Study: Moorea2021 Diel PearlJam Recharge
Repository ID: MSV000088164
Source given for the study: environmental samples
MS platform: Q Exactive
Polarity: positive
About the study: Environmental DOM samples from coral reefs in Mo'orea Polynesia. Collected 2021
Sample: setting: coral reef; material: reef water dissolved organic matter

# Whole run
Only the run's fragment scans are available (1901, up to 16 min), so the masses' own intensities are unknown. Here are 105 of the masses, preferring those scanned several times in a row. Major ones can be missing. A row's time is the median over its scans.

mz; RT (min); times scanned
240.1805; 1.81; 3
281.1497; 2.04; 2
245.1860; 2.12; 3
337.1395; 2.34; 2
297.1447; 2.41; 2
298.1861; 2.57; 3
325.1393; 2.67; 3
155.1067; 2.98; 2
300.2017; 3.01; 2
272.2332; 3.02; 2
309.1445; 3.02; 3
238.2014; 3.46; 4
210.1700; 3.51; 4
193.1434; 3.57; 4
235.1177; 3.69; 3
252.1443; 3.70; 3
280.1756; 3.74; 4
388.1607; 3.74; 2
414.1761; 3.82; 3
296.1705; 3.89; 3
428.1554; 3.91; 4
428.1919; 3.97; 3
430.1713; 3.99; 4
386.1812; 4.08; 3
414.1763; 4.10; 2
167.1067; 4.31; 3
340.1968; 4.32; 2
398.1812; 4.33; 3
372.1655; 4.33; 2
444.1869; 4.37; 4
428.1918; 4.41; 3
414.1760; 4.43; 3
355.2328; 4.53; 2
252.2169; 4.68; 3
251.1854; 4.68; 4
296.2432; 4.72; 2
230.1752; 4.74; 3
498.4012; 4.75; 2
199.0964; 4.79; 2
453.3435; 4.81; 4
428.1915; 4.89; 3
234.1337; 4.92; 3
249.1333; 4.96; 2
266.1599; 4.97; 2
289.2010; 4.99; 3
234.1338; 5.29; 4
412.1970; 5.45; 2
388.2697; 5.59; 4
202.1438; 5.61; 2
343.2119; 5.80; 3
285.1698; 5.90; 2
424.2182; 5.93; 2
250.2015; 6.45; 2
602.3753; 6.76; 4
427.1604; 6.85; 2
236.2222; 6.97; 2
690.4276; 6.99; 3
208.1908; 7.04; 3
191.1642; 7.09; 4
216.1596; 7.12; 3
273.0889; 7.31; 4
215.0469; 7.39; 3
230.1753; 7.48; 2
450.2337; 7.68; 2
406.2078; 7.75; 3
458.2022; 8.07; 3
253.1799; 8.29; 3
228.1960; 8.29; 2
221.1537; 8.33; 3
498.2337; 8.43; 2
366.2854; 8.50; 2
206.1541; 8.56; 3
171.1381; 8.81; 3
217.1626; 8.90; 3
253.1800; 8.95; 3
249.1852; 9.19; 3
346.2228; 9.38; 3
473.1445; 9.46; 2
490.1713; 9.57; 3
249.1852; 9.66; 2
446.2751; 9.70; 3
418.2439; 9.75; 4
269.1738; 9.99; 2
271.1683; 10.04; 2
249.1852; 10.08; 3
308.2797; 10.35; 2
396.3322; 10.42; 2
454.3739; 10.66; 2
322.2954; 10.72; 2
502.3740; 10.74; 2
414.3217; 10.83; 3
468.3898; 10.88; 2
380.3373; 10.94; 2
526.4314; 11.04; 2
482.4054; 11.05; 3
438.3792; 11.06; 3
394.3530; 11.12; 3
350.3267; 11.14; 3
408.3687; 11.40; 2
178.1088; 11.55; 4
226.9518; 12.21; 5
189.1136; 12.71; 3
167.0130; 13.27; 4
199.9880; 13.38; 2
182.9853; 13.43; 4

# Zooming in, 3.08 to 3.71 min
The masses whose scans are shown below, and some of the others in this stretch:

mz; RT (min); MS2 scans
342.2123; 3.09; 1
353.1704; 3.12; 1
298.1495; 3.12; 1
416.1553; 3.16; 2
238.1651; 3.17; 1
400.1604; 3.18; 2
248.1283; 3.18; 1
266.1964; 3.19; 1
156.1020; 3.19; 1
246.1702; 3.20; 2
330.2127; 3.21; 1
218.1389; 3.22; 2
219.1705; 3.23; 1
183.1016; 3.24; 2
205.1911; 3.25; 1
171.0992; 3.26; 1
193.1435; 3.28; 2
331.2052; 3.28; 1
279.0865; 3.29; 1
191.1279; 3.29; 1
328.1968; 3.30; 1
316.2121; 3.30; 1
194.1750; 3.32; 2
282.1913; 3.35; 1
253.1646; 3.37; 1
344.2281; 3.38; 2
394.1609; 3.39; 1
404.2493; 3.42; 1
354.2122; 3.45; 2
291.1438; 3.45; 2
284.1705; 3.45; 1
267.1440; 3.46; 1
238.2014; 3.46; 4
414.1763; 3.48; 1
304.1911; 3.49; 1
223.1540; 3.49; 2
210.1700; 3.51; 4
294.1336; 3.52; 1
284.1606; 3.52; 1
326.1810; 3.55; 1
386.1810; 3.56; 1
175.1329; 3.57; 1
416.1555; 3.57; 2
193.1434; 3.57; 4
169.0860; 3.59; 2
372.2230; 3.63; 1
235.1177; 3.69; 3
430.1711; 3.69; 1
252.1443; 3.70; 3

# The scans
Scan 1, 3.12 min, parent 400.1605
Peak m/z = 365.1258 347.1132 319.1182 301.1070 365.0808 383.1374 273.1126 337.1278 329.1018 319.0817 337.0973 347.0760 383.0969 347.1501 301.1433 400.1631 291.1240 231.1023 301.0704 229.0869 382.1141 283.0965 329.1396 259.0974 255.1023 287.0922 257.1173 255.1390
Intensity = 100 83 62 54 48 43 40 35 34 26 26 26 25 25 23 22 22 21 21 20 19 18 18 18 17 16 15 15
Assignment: C18H26NO9+; most likely C18H22O9 as [M+NH4]+. No structure assigned.
Fragment ions: 400.1631: C18H26NO9+ (precursor) | 347.1132: C18H19O7+ (loss of 2 H2O + NH3) | 337.1278: C17H21O7+ (loss of CH5NO2) | 329.1018: C18H17O6+ | 319.1182: C17H19O6+ | 319.0817: C16H15O7+ | 301.1070: C17H17O5+ | 301.0704: C16H13O6+ | 291.1240: C16H19O5+ | 287.0922: C16H15O5+ | 283.0965: C17H15O4+ | 273.1126: C16H17O4+ | 259.0974: C15H15O4+ | 257.1173: C16H17O3+ | 255.1390: C17H19O2+ | 255.1023: C16H15O3+ | 231.1023: C14H15O3+

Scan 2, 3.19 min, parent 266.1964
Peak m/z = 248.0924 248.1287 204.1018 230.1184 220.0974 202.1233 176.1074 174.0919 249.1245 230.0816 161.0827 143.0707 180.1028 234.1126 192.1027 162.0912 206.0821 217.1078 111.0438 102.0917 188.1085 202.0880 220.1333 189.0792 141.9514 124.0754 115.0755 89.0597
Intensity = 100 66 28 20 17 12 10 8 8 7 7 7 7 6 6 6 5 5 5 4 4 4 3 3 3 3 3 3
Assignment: Best ion formula, uncertain: C12H28NO5+. The call may need more than this one scan.

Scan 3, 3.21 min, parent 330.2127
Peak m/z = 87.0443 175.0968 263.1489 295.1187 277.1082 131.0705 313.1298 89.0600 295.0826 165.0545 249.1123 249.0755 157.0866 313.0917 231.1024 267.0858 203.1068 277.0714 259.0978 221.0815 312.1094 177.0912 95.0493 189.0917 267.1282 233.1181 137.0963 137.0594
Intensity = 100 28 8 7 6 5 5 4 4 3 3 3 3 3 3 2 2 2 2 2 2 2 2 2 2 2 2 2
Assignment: Low-mass fragments fit 87.0443 C4H7O2+.

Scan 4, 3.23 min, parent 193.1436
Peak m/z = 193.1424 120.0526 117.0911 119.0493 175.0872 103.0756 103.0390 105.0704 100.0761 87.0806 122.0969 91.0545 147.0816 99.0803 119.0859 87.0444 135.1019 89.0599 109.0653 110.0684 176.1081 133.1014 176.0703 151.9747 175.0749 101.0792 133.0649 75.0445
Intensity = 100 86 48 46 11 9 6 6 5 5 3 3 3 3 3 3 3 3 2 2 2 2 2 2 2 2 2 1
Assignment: C9H21O4+; most likely C9H20O4 as [M+H]+. No structure assigned.

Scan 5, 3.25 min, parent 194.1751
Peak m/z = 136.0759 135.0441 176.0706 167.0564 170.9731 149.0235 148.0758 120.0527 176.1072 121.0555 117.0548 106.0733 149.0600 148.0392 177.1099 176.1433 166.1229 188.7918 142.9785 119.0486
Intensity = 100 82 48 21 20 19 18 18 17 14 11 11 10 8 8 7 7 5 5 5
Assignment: No confident match or formula.

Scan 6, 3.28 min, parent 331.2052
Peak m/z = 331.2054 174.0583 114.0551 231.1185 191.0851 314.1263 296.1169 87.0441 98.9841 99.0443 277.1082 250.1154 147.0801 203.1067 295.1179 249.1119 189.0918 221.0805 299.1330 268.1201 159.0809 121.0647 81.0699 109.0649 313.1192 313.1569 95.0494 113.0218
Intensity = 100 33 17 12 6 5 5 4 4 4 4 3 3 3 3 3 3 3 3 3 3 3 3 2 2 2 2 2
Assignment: Low-mass fragments fit 121.0647 C8H9O+, 114.0551 C5H8NO2+, 109.0649 C7H9O+, 99.0443 C5H7O2+, 95.0494 C6H7O+, 87.0441 C4H7O2+, 81.0699 C6H9+.

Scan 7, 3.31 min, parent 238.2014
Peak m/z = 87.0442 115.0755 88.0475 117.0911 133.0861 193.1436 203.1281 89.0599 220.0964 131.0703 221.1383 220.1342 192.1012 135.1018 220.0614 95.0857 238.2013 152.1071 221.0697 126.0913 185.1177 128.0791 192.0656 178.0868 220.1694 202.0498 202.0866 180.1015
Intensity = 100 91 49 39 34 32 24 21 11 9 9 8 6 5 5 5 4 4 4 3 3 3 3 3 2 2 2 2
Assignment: C11H28NO4+; most likely C11H24O4 as [M+NH4]+. No structure assigned. This scan alone may not settle the call.
Fragment ions: 238.2013: C11H28NO4+ (precursor) | 193.1436: C9H21O4+ (loss of C2H7N) | 135.1018: C6H15O3+ | 117.0911: C6H13O2+ | 115.0755: C6H11O2+ | 95.0857: C7H11+ | 89.0599: C4H9O2+ | 87.0442: C4H7O2+

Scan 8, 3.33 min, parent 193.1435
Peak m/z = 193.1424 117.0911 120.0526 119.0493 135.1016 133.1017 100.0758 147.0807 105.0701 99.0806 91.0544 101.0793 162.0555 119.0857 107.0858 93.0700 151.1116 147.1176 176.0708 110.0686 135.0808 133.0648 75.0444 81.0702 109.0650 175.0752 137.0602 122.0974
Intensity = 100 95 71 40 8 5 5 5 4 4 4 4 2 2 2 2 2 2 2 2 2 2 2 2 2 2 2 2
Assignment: C9H21O4+; most likely C9H20O4 as [M+H]+. No structure assigned.

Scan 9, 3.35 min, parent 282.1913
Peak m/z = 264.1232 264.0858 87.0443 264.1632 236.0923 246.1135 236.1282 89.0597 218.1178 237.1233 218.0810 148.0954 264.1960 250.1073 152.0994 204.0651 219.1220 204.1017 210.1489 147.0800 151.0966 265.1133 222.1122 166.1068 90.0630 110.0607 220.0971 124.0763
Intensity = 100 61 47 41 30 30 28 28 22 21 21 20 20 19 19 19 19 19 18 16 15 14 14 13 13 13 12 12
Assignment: Composition C12H28NO6+; not identified further. This scan alone may not settle the call.

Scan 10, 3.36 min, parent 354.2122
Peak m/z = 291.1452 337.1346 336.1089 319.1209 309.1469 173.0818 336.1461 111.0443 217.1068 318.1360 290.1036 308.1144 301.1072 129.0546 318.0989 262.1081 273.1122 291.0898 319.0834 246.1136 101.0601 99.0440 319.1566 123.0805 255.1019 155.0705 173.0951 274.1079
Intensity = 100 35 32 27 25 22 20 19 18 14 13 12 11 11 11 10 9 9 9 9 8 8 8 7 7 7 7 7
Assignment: C15H32NO8+; most likely C15H28O8 as [M+NH4]+. No structure assigned.

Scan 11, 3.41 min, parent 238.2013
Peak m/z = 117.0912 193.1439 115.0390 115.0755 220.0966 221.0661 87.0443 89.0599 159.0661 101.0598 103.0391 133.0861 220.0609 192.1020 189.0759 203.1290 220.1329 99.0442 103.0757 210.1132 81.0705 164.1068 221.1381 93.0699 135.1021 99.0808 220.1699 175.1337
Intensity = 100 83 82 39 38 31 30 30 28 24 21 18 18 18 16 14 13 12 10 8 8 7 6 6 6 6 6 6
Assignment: C11H28NO4+; most likely C11H24O4 as [M+NH4]+. No structure assigned. This scan alone may not settle the call.
Fragment ions: 193.1439: C9H21O4+ (loss of C2H7N) | 175.1337: C9H19O3+ | 135.1021: C6H15O3+ | 117.0912: C6H13O2+ | 115.0755: C6H11O2+ | 103.0757: C5H11O2+ | 103.0391: C4H7O3+ | 101.0598: C5H9O2+ | 99.0808: C6H11O+ | 99.0442: C5H7O2+ | 93.0699: C7H9+ | 89.0599: C4H9O2+ | 87.0443: C4H7O2+ | 81.0705: C6H9+

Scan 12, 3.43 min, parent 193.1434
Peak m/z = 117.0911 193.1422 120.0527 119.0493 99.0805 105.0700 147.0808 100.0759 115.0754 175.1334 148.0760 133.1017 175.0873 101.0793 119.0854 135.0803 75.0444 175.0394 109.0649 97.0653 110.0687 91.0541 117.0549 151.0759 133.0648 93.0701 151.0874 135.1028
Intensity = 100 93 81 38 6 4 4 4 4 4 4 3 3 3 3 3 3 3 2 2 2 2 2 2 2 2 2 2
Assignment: C9H21O4+; most likely C9H20O4 as [M+H]+. No structure assigned.

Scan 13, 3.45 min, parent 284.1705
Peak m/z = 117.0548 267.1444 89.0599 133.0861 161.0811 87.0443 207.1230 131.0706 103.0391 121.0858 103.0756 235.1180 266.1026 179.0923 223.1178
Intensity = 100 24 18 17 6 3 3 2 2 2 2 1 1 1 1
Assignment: [M+NH4]+ of C11H22O7; best candidate, uncertain: COC(=O)COCCOCCOCCOCCO. Likely class: Carboxylic acids and derivatives.
Fragment ions: 267.1444: C11H23O7+ (loss of NH3) | 133.0861: C6H13O3+ | 117.0548: C5H9O3+ | 89.0599: C4H9O2+
Structure candidates for C11H22O7 [M+NH4]+, most likely first: COC(=O)COCCOCCOCCOCCO, p=0.69 | not listed, p=0.31

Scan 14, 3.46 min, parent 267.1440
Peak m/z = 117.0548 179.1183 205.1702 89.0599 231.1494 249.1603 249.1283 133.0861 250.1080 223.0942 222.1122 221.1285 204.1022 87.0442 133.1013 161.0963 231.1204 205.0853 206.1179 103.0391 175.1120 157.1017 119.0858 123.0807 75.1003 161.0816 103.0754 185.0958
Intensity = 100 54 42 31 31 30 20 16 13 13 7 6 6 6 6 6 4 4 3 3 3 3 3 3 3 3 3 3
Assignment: Comes out with scan 13, and the two masses fit one molecule, C11H22O7, as [M+NH4]+ there and [M+H]+ here. The ion is then C11H23O7+.

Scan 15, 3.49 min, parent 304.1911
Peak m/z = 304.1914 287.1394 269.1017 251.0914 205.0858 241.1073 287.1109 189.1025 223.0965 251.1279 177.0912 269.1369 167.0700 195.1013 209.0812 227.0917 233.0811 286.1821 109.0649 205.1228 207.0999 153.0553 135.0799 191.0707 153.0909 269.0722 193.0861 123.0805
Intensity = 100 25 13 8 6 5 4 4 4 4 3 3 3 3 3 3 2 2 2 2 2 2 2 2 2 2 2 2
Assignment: Best ion formula, uncertain: C18H26NO3+.

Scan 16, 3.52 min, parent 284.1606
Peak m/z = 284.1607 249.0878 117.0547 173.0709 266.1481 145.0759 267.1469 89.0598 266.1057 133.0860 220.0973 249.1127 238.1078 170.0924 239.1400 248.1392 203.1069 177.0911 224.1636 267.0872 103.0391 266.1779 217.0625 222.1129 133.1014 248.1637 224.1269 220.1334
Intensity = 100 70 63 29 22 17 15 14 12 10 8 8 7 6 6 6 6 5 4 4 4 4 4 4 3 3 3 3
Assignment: Low-mass fragments fit 170.0924 C7H12N3O2+, 133.0860 C6H13O3+, 117.0547 C5H9O3+, 103.0391 C4H7O3+, 89.0598 C4H9O2+.

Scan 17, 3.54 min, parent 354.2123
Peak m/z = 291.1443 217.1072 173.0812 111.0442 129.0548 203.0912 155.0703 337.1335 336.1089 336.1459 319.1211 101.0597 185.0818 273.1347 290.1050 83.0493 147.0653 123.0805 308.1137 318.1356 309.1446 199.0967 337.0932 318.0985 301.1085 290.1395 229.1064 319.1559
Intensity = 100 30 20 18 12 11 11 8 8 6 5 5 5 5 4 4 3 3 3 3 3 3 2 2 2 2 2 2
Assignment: C15H32NO8+; most likely C15H28O8 as [M+NH4]+. No structure assigned.
Fragment ions: 291.1443: C13H23O7+ | 273.1347: C13H21O6+ | 185.0818: C9H13O4+ | 173.0812: C8H13O4+ | 155.0703: C8H11O3+ | 129.0548: C6H9O3+ | 111.0442: C6H7O2+ | 101.0597: C5H9O2+

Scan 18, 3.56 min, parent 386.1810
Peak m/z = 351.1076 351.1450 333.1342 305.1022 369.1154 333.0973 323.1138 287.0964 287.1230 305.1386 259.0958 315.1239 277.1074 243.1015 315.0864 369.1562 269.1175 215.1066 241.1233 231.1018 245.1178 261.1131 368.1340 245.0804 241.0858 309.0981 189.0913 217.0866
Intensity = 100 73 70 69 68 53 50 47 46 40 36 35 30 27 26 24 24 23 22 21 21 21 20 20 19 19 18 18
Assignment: Mass differences fit H2O + NH3 to 351.1450.

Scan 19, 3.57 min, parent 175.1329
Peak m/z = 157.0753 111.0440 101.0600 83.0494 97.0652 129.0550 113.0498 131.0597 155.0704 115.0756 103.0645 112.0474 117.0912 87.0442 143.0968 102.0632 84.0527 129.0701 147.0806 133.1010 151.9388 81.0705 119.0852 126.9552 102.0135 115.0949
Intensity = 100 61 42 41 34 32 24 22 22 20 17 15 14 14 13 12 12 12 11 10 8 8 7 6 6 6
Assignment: C9H19O3+; most likely C9H18O3 as [M+H]+. No structure assigned.

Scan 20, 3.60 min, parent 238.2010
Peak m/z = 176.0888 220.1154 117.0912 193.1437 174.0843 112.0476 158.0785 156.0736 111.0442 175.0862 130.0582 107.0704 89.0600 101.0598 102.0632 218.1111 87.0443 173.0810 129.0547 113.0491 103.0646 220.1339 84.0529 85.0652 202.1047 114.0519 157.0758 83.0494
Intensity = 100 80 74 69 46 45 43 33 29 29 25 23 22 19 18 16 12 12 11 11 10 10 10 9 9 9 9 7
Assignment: Best ion formula, uncertain: C11H28NO4+. This scan alone may not settle the call.

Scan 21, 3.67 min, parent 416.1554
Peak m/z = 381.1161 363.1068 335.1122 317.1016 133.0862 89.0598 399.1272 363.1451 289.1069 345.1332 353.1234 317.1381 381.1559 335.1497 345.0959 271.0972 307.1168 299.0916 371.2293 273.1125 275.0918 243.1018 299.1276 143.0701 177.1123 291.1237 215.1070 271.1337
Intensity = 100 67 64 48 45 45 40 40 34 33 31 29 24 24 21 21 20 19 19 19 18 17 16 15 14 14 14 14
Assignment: C18H26NO10+; most likely C18H22O10 as [M+NH4]+. No structure assigned.
Fragment ions: 363.1068: C18H19O8+ (loss of 2 H2O + NH3) | 353.1234: C17H21O8+ (loss of CH5NO2) | 345.0959: C18H17O7+ | 335.1122: C17H19O7+ | 317.1016: C17H17O6+ | 307.1168: C16H19O6+ | 299.0916: C17H15O5+ | 291.1237: C16H19O5+ | 289.1069: C16H17O5+ | 275.0918: C15H15O5+ | 273.1125: C16H17O4+ | 271.1337: C17H19O3+ | 271.0972: C16H15O4+ | 243.1018: C15H15O3+ | 215.1070: C14H15O2+ | 177.1123: C8H17O4+ | 143.0701: C7H11O3+ | 133.0862: C6H13O3+ | 89.0598: C4H9O2+

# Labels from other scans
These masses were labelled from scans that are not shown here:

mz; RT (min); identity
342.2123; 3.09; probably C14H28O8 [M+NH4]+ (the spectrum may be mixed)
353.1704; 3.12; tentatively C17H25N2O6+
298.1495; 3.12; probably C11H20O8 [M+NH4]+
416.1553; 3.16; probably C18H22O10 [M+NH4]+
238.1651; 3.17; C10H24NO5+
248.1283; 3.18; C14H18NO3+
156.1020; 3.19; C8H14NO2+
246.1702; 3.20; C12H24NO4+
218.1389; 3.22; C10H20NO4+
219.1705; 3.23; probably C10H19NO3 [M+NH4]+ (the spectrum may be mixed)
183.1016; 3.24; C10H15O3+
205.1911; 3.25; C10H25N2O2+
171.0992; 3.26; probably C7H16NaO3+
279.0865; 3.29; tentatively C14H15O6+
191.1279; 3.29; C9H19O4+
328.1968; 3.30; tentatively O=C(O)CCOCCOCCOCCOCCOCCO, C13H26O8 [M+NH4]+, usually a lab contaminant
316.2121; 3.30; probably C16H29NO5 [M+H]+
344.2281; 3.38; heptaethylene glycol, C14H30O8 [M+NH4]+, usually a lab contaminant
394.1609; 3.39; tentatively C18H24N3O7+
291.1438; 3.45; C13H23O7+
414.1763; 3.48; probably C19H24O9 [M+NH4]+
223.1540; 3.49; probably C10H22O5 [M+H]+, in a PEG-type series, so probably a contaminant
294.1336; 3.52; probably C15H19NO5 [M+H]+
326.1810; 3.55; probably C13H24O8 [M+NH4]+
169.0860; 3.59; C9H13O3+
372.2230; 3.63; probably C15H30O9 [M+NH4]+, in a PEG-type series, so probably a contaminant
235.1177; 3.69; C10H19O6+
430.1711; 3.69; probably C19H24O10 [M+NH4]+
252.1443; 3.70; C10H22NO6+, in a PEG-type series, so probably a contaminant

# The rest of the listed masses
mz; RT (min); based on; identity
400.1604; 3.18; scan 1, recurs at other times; probably C18H22O9 [M+NH4]+ (perhaps background, or a peak's tail)
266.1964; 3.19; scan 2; tentatively C12H28NO5+
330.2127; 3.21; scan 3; not assigned
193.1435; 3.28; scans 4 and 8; probably C9H20O4 [M+H]+
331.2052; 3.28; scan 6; not assigned
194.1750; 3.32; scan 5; not assigned
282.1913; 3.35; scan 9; probably C12H28NO6+
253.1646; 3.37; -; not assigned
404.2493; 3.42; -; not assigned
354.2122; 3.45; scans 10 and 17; probably C15H28O8 [M+NH4]+
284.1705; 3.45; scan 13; tentatively COC(=O)COCCOCCOCCOCCO, C11H22O7 [M+NH4]+, usually a lab contaminant
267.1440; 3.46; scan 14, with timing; probably [M+H]+ of the molecule that gives 284.1705 (tentatively COC(=O)COCCOCCOCCOCCO), usually a lab contaminant
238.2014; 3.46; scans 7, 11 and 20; probably C11H24O4 [M+NH4]+
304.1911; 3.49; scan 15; tentatively C18H26NO3+
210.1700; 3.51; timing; probably [M+NH4]+ of the molecule that gives 193.1434 (C9H20O4)
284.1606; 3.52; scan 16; not assigned
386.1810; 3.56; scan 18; not assigned
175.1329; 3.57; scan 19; probably C9H18O3 [M+H]+
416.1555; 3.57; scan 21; probably C18H22O10 [M+NH4]+
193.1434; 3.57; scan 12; probably C9H20O4 [M+H]+

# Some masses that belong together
- At 3.45 min, 2 masses probably come from one molecule, tentatively COC(=O)COCCOCCOCCOCCO (C11H22O7), usually a lab contaminant: 284.1705 [M+NH4]+ and 267.1440 [M+H]+.
- At 3.57 min, 2 masses probably come from one molecule, C9H20O4: 193.1434 [M+H]+ and 210.1700 [M+NH4]+.